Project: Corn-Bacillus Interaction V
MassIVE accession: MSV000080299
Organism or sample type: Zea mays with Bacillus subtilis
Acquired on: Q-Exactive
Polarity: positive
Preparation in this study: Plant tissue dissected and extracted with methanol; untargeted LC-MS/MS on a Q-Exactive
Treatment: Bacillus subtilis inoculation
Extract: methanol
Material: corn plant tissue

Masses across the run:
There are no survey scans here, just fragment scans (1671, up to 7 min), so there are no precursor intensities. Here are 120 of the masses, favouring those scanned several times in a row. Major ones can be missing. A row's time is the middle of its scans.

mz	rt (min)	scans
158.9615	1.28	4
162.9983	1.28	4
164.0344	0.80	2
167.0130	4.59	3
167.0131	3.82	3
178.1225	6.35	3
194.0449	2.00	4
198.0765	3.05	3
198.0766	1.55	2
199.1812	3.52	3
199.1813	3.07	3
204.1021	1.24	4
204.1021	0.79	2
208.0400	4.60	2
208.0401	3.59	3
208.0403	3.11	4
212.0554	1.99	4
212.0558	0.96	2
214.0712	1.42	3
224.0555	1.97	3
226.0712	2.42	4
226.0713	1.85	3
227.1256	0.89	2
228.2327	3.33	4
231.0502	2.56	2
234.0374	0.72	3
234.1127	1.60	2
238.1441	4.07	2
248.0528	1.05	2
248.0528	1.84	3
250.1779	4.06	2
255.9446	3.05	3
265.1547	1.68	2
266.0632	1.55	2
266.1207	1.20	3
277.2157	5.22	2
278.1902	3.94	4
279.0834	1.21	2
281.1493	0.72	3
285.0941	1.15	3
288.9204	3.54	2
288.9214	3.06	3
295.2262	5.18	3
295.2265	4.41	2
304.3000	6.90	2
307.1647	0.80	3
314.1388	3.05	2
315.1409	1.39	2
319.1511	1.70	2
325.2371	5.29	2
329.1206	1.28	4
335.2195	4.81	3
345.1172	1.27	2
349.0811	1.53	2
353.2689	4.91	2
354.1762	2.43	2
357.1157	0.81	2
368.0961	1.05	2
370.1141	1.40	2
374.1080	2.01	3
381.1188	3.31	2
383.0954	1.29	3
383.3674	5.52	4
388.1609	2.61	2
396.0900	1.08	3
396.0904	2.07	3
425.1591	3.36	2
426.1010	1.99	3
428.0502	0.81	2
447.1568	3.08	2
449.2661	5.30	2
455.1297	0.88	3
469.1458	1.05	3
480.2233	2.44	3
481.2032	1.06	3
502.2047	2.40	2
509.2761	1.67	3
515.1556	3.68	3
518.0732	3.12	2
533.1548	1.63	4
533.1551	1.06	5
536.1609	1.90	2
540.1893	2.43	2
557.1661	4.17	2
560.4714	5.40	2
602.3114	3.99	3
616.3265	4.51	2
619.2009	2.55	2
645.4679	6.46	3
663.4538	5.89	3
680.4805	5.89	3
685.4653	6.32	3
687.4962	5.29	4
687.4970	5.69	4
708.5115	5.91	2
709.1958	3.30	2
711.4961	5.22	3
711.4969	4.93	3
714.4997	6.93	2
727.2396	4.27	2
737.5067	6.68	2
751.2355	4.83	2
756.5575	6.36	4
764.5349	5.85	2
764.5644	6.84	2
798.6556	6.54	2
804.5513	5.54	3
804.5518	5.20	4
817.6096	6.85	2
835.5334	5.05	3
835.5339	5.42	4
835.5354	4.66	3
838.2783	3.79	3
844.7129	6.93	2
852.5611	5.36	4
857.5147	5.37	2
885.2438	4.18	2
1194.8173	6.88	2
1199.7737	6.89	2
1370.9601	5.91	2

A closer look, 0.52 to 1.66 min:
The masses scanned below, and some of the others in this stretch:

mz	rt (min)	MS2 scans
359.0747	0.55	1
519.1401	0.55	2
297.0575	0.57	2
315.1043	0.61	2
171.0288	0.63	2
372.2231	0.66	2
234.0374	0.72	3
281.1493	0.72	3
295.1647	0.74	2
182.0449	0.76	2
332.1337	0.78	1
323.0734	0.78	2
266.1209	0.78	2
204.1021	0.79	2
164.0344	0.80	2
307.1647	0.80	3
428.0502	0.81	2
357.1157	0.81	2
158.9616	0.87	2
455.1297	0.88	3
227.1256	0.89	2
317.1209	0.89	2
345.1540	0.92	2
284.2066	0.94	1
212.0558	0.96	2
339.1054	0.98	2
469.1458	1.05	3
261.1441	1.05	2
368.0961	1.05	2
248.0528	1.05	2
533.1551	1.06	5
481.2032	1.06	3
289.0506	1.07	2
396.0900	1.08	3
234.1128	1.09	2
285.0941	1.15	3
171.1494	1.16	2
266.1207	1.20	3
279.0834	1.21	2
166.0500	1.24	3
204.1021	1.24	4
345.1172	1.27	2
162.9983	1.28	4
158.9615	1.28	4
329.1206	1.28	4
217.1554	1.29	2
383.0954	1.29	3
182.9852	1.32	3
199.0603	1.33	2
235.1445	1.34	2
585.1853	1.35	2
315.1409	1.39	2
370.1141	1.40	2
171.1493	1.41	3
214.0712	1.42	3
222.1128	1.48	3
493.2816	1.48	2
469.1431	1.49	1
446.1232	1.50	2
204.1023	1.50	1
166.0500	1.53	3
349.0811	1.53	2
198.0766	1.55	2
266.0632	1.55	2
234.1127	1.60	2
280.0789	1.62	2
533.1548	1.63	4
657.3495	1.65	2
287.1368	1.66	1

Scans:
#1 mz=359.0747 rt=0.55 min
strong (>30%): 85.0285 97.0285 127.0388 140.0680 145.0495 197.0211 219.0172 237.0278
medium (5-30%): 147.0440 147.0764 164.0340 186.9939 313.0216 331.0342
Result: Losses from the precursor: C6H10O5 to 197.0211. Low-mass fragments fit 147.0764 C5H11N2O3+, 127.0388 C6H7O3+, 97.0285 C5H5O2+, 85.0285 C4H5O2+. Formula: undetermined. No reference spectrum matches.

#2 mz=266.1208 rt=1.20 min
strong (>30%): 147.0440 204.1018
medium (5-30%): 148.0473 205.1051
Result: C14H20NO2S+; most likely C14H20NO2S as [M]+. No structure assigned. Confidence 0.87.
Possible structures for C14H20NO2S [M]+ (probability): C[S+](C)CCCNC(=O)C=Cc1ccc(O)cc1 (in silico) (0.24); something else (0.76)
Peaks: m/z 147.0440 C9H7O2+ loss of C5H13NS; m/z 204.1018 C12H14NO2+ loss of C2H6S

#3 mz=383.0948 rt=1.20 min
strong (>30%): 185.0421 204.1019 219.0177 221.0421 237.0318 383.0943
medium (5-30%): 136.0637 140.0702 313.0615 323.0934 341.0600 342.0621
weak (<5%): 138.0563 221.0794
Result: [M+Na]+ of C15H20O10; probably Benzoic acid + 1O, 2MeO, O-Hex, COc1cc(C(=O)OC2OC(CO)C(O)C(O)C2O)cc(OC)c1O or a near isomer.

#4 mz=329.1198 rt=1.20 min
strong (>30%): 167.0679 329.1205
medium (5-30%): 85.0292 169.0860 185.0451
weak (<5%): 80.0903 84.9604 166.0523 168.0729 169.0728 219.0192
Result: C13H22NaO8+; most likely C13H22O8 as [M+Na]+. No structure assigned. Confidence 0.72.
Peaks: m/z 85.0292 C4H5O2+; m/z 167.0679 C7H12NaO3+ loss of C6H10O5; m/z 169.0860 C9H13O3+ loss of C4H9NaO5; m/z 185.0451 C8H9O5+; m/z 329.1205 C13H22NaO8+ (precursor)

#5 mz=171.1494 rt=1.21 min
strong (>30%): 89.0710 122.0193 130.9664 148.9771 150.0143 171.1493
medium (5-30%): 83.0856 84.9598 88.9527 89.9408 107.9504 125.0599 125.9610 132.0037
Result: Ion formula probably C9H19N2O+. A better scan would help confirm this. Much of the strong signal is not assigned to this ion.

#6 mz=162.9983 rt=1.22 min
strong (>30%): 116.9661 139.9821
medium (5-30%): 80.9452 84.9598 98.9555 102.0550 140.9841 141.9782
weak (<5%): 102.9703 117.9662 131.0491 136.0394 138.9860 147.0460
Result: Reads as inorganic or metal-containing ion. Confidence 0.80.

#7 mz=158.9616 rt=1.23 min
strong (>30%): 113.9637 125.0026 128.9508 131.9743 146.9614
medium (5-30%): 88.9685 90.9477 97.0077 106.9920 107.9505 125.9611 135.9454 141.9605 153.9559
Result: Reads as salt cluster ion. Confidence 0.80.

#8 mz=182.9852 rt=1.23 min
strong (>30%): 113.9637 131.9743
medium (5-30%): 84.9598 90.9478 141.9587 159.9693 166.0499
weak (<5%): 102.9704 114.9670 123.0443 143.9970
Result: Reads as inorganic or metal-containing ion. Confidence 0.80.

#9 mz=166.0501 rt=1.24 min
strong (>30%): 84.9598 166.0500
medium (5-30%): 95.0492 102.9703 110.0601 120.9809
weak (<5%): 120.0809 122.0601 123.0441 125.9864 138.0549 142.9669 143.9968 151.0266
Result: Likely calcium adduct ion: CaC2H12N3O3+. Confidence 0.59.

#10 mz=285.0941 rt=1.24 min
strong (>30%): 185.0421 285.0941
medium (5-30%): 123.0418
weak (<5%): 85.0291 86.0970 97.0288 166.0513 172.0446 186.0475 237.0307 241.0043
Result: Ion formula probably C11H18NaO7+. Confidence 0.60.
Possible structures for C11H18O7 [M+Na]+ (probability): CC(C)=CC(=O)OC1OC(CO)C(O)C(O)C1O (0.12); CC=C(C)C(=O)OC1OC(CO)C(O)C(O)C1O (in silico) (0.05); something else (0.83)
Peaks: m/z 85.0291 C4H5O2+; m/z 97.0288 C5H5O2+ loss of C6H13NaO5; m/z 123.0418 C5H8NaO2+ loss of C6H10O5; m/z 185.0421 C6H10NaO5+ loss of C5H8O2; m/z 285.0941 C11H18NaO7+ (precursor)

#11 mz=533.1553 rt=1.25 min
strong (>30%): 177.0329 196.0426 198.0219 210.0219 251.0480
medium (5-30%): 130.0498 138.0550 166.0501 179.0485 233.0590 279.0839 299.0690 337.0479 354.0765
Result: C20H29N4O11S+; most likely C20H28N4O11S as [M+H]+. No structure assigned. Confidence 0.81. Class: Carboxylic acids and derivatives.
Peaks: m/z 130.0498 C5H8NO3+; m/z 138.0550 C7H8NO2+; m/z 166.0501 C8H8NO3+; m/z 196.0426 C9H10NO2S+; m/z 198.0219 C8H8NO3S+; m/z 210.0219 C9H8NO3S+; m/z 279.0839 C18H15OS+; m/z 299.0690 C12H15N2O5S+; m/z 337.0479 C14H13N2O6S+ loss of C6H16N2O5

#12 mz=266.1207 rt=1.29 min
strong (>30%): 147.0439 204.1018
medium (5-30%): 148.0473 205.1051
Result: C14H20NO2S+; most likely C14H20NO2S as [M]+. No structure assigned. Confidence 0.87.
Possible structures for C14H20NO2S [M]+ (probability): C[S+](C)CCCNC(=O)C=Cc1ccc(O)cc1 (in silico) (0.24); something else (0.76)
Peaks: m/z 147.0439 C9H7O2+ loss of C5H13NS; m/z 204.1018 C12H14NO2+ loss of C2H6S

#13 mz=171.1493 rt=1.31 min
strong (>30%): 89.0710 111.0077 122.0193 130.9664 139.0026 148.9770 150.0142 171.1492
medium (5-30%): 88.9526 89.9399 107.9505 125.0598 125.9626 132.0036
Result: Ion formula probably C9H19N2O+. A better scan would help confirm this. Much of the strong signal is not assigned to this ion.

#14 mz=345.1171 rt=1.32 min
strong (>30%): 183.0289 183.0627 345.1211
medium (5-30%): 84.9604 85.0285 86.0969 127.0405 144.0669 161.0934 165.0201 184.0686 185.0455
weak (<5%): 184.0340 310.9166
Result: Low-mass fragments fit 86.0969 C5H12N+, 85.0285 C4H5O2+. Formula: undetermined. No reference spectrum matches.

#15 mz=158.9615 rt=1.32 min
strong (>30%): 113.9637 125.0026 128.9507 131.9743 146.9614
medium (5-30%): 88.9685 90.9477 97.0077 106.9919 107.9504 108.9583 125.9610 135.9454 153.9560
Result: Reads as salt cluster ion. Confidence 0.80.

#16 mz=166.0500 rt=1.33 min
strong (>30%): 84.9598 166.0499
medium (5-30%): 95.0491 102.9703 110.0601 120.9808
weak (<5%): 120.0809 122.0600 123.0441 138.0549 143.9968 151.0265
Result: Likely calcium adduct ion: CaC2H12N3O3+. Confidence 0.59.

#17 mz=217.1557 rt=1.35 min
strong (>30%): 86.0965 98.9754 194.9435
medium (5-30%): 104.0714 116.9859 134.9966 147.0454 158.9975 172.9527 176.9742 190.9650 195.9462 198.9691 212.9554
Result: C10H21N2O3+; most likely C10H20N2O3 as [M+H]+. No structure assigned. Much of the strong signal is not assigned to this ion.

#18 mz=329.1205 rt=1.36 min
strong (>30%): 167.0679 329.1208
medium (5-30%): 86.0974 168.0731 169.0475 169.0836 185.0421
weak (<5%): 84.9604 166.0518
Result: C13H22NaO8+; most likely C13H22O8 as [M+Na]+. No structure assigned. Confidence 0.73.
Peaks: m/z 167.0679 C7H12NaO3+ loss of C6H10O5; m/z 169.0475 C6H10NaO4+ loss of C7H12O4; m/z 169.0836 C7H14NaO3+ loss of C6H8O5; m/z 185.0421 C6H10NaO5+ loss of C7H12O3; m/z 329.1208 C13H22NaO8+ (precursor)

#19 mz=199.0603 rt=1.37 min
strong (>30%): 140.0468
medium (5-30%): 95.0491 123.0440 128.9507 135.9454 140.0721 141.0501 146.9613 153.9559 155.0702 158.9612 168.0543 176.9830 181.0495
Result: [M+H]+ of C9H10O5; a weak lead is Syringic acid, COc1cc(C(=O)O)cc(OC)c1O or something close to it. Confidence 0.55. Class: Benzene and substituted derivatives.
Possible structures for C9H10O5 [M+H]+ (probability): Syringic acid, COc1cc(C(=O)O)cc(OC)c1O (0.42); 3-Hydroxy-4,5-dimethoxybenzoic acid, COc1cc(C(=O)O)cc(O)c1OC (0.18); something else (0.40)
Peaks: m/z 95.0491 C6H7O+ loss of C3H4O4; m/z 123.0440 C7H7O2+ loss of C2H4O3; m/z 140.0468 C7H8O3+•; m/z 155.0702 C8H11O3+ loss of CO2; m/z 181.0495 C9H9O4+ loss of H2O

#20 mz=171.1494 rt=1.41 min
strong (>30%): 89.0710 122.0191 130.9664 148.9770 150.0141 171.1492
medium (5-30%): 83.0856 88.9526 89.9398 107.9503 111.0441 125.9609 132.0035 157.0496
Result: Ion formula probably C9H19N2O+. A better scan would help confirm this. Much of the strong signal is not assigned to this ion.

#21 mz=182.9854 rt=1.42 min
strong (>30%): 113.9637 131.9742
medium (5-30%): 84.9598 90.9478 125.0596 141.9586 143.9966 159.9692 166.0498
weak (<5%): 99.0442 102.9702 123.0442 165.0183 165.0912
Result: Reads as inorganic or metal-containing ion. Confidence 0.80.

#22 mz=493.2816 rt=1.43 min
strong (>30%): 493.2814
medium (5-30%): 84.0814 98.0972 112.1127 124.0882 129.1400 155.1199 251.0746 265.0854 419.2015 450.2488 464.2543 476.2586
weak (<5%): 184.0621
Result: [M+H]+ of C28H36N4O4; a weak lead is O=C1C2c3cc(ccc3OC2c2ccc(O)cc2)C2CC(O)=NCCCN1CCCCNCCCN2 or something close to it. A better scan would help confirm this. Confidence 0.51.
Possible structures for C28H36N4O4 [M+H]+ (probability): O=C1C2c3cc(ccc3OC2c2ccc(O)cc2)C2CC(O)=NCCCN1CCCCNCCCN2 (0.38); O=C1CC2NCCCNCCCCN(CCCN1)C(=O)C1c3c(cccc32)OC1c1ccc(O)cc1 (0.11); O=C1CC2NCCCNCCCCN(CCCN1)C(=O)C=Cc1ccc(O)c(c1)Oc1ccc2cc1 (0.05); something else (0.46)
Peaks: m/z 84.0814 C5H10N+; m/z 98.0972 C6H12N+; m/z 112.1127 C7H14N+; m/z 265.0854 C17H13O3+; m/z 464.2543 C27H34N3O4+ loss of CH3N; m/z 493.2814 C28H37N4O4+ (precursor)

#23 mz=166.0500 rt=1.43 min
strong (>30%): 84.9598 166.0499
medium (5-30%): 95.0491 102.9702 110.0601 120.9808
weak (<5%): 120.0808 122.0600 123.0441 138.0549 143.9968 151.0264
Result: Likely calcium adduct ion: CaC2H12N3O3+. Confidence 0.59.

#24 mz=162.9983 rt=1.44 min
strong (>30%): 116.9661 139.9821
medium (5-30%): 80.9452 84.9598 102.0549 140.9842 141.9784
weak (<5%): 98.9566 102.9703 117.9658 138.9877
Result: Reads as inorganic or metal-containing ion. Confidence 0.80.

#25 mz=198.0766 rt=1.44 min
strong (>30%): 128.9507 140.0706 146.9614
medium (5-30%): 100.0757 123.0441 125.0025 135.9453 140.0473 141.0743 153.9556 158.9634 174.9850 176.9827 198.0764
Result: Ion formula probably C9H12NO4+. A better scan would help confirm this.

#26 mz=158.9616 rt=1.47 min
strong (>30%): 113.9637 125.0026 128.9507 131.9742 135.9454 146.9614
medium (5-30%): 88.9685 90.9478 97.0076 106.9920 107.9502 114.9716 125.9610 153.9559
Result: Reads as salt cluster ion. Confidence 0.80.

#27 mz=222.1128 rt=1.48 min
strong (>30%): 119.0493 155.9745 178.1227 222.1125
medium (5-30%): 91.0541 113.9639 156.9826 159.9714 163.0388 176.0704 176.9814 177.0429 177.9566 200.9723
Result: Composition C12H16NO3+; not identified further.

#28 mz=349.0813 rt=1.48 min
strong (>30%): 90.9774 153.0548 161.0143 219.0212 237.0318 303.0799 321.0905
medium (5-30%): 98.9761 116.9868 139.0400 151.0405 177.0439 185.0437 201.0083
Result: Reads as metal adduct ion. Confidence 0.55.

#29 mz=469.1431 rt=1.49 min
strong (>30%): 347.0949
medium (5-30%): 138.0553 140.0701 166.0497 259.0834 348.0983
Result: Low-mass fragments fit 138.0553 C7H8NO2+. Formula candidates: C24H25N2O6S+, score 0.38. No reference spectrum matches.

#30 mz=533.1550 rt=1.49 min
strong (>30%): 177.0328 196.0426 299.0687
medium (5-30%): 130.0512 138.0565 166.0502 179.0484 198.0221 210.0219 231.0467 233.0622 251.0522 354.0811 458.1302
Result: C20H29N4O11S+; most likely C20H28N4O11S as [M+H]+. No structure assigned. Confidence 0.79. Class: Carboxylic acids and derivatives.
Peaks: m/z 166.0502 C8H8NO3+; m/z 196.0426 C9H10NO2S+; m/z 198.0221 C8H8NO3S+; m/z 210.0219 C9H8NO3S+; m/z 299.0687 C12H15N2O5S+

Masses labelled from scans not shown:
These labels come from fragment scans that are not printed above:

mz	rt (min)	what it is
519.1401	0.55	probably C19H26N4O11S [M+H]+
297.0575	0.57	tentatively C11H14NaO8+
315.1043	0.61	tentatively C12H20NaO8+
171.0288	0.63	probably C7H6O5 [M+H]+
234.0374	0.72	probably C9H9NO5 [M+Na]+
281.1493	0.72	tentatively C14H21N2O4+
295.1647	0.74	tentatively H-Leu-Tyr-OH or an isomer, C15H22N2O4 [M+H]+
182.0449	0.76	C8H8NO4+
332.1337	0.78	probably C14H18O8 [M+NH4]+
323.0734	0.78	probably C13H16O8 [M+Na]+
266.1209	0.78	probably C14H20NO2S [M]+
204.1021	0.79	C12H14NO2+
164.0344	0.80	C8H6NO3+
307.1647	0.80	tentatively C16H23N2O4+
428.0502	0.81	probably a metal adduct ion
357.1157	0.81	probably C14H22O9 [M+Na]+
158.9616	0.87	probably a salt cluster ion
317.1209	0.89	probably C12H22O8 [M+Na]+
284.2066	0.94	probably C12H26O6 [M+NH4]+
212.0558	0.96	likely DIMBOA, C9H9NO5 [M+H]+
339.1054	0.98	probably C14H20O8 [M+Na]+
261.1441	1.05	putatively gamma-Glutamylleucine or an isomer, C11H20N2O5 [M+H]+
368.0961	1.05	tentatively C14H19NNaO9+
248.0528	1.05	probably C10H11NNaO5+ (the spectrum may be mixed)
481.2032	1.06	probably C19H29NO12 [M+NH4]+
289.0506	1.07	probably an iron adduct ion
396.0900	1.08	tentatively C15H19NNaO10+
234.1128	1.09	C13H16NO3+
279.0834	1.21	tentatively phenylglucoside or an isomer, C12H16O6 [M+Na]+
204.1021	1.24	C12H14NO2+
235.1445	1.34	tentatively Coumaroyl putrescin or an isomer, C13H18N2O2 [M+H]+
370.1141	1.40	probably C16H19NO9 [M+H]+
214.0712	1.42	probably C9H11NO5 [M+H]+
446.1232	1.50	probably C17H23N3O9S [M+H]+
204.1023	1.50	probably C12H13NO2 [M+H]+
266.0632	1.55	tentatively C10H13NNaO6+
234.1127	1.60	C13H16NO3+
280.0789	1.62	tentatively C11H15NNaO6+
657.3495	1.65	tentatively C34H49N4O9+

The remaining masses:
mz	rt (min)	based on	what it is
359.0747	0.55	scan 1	unlabelled
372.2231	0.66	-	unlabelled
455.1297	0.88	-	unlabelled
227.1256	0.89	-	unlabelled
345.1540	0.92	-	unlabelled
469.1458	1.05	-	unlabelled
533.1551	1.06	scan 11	probably C20H28N4O11S [M+H]+
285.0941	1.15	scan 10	tentatively C11H18NaO7+
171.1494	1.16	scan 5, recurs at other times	tentatively C9H19N2O+ (the spectrum may be mixed) (perhaps background, or a peak's tail)
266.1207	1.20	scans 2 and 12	probably C14H20NO2S [M]+
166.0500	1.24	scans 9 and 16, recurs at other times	probably a calcium adduct ion (perhaps background, or a peak's tail)
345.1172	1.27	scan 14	unlabelled
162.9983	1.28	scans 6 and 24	probably an inorganic or metal-containing ion
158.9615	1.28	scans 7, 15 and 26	probably a salt cluster ion
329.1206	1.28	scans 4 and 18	probably C13H22O8 [M+Na]+
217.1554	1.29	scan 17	probably C10H20N2O3 [M+H]+ (the spectrum may be mixed)
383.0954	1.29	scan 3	likely Benzoic acid + 1O, 2MeO, O-Hex or an isomer, C15H20O10 [M+Na]+
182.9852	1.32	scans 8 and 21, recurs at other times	probably an inorganic or metal-containing ion (perhaps background, or a peak's tail)
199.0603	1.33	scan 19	tentatively Syringic acid or an isomer, C9H10O5 [M+H]+
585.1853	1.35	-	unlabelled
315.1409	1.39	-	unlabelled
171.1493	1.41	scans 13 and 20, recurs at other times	tentatively C9H19N2O+ (the spectrum may be mixed) (perhaps background, or a peak's tail)
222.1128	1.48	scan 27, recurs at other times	probably C12H16NO3+ (perhaps background, or a peak's tail)
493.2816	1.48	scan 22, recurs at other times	tentatively O=C1C2c3cc(ccc3OC2c2ccc(O)cc2)C2CC(O)=NCCCN1CCCCNCCCN2 or an isomer, C28H36N4O4 [M+H]+ (perhaps background, or a peak's tail)
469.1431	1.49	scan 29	unlabelled
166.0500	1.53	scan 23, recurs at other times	probably a calcium adduct ion (perhaps background, or a peak's tail)
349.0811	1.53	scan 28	probably a metal adduct ion
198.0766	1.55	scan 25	tentatively C9H12NO4+
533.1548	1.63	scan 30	probably C20H28N4O11S [M+H]+
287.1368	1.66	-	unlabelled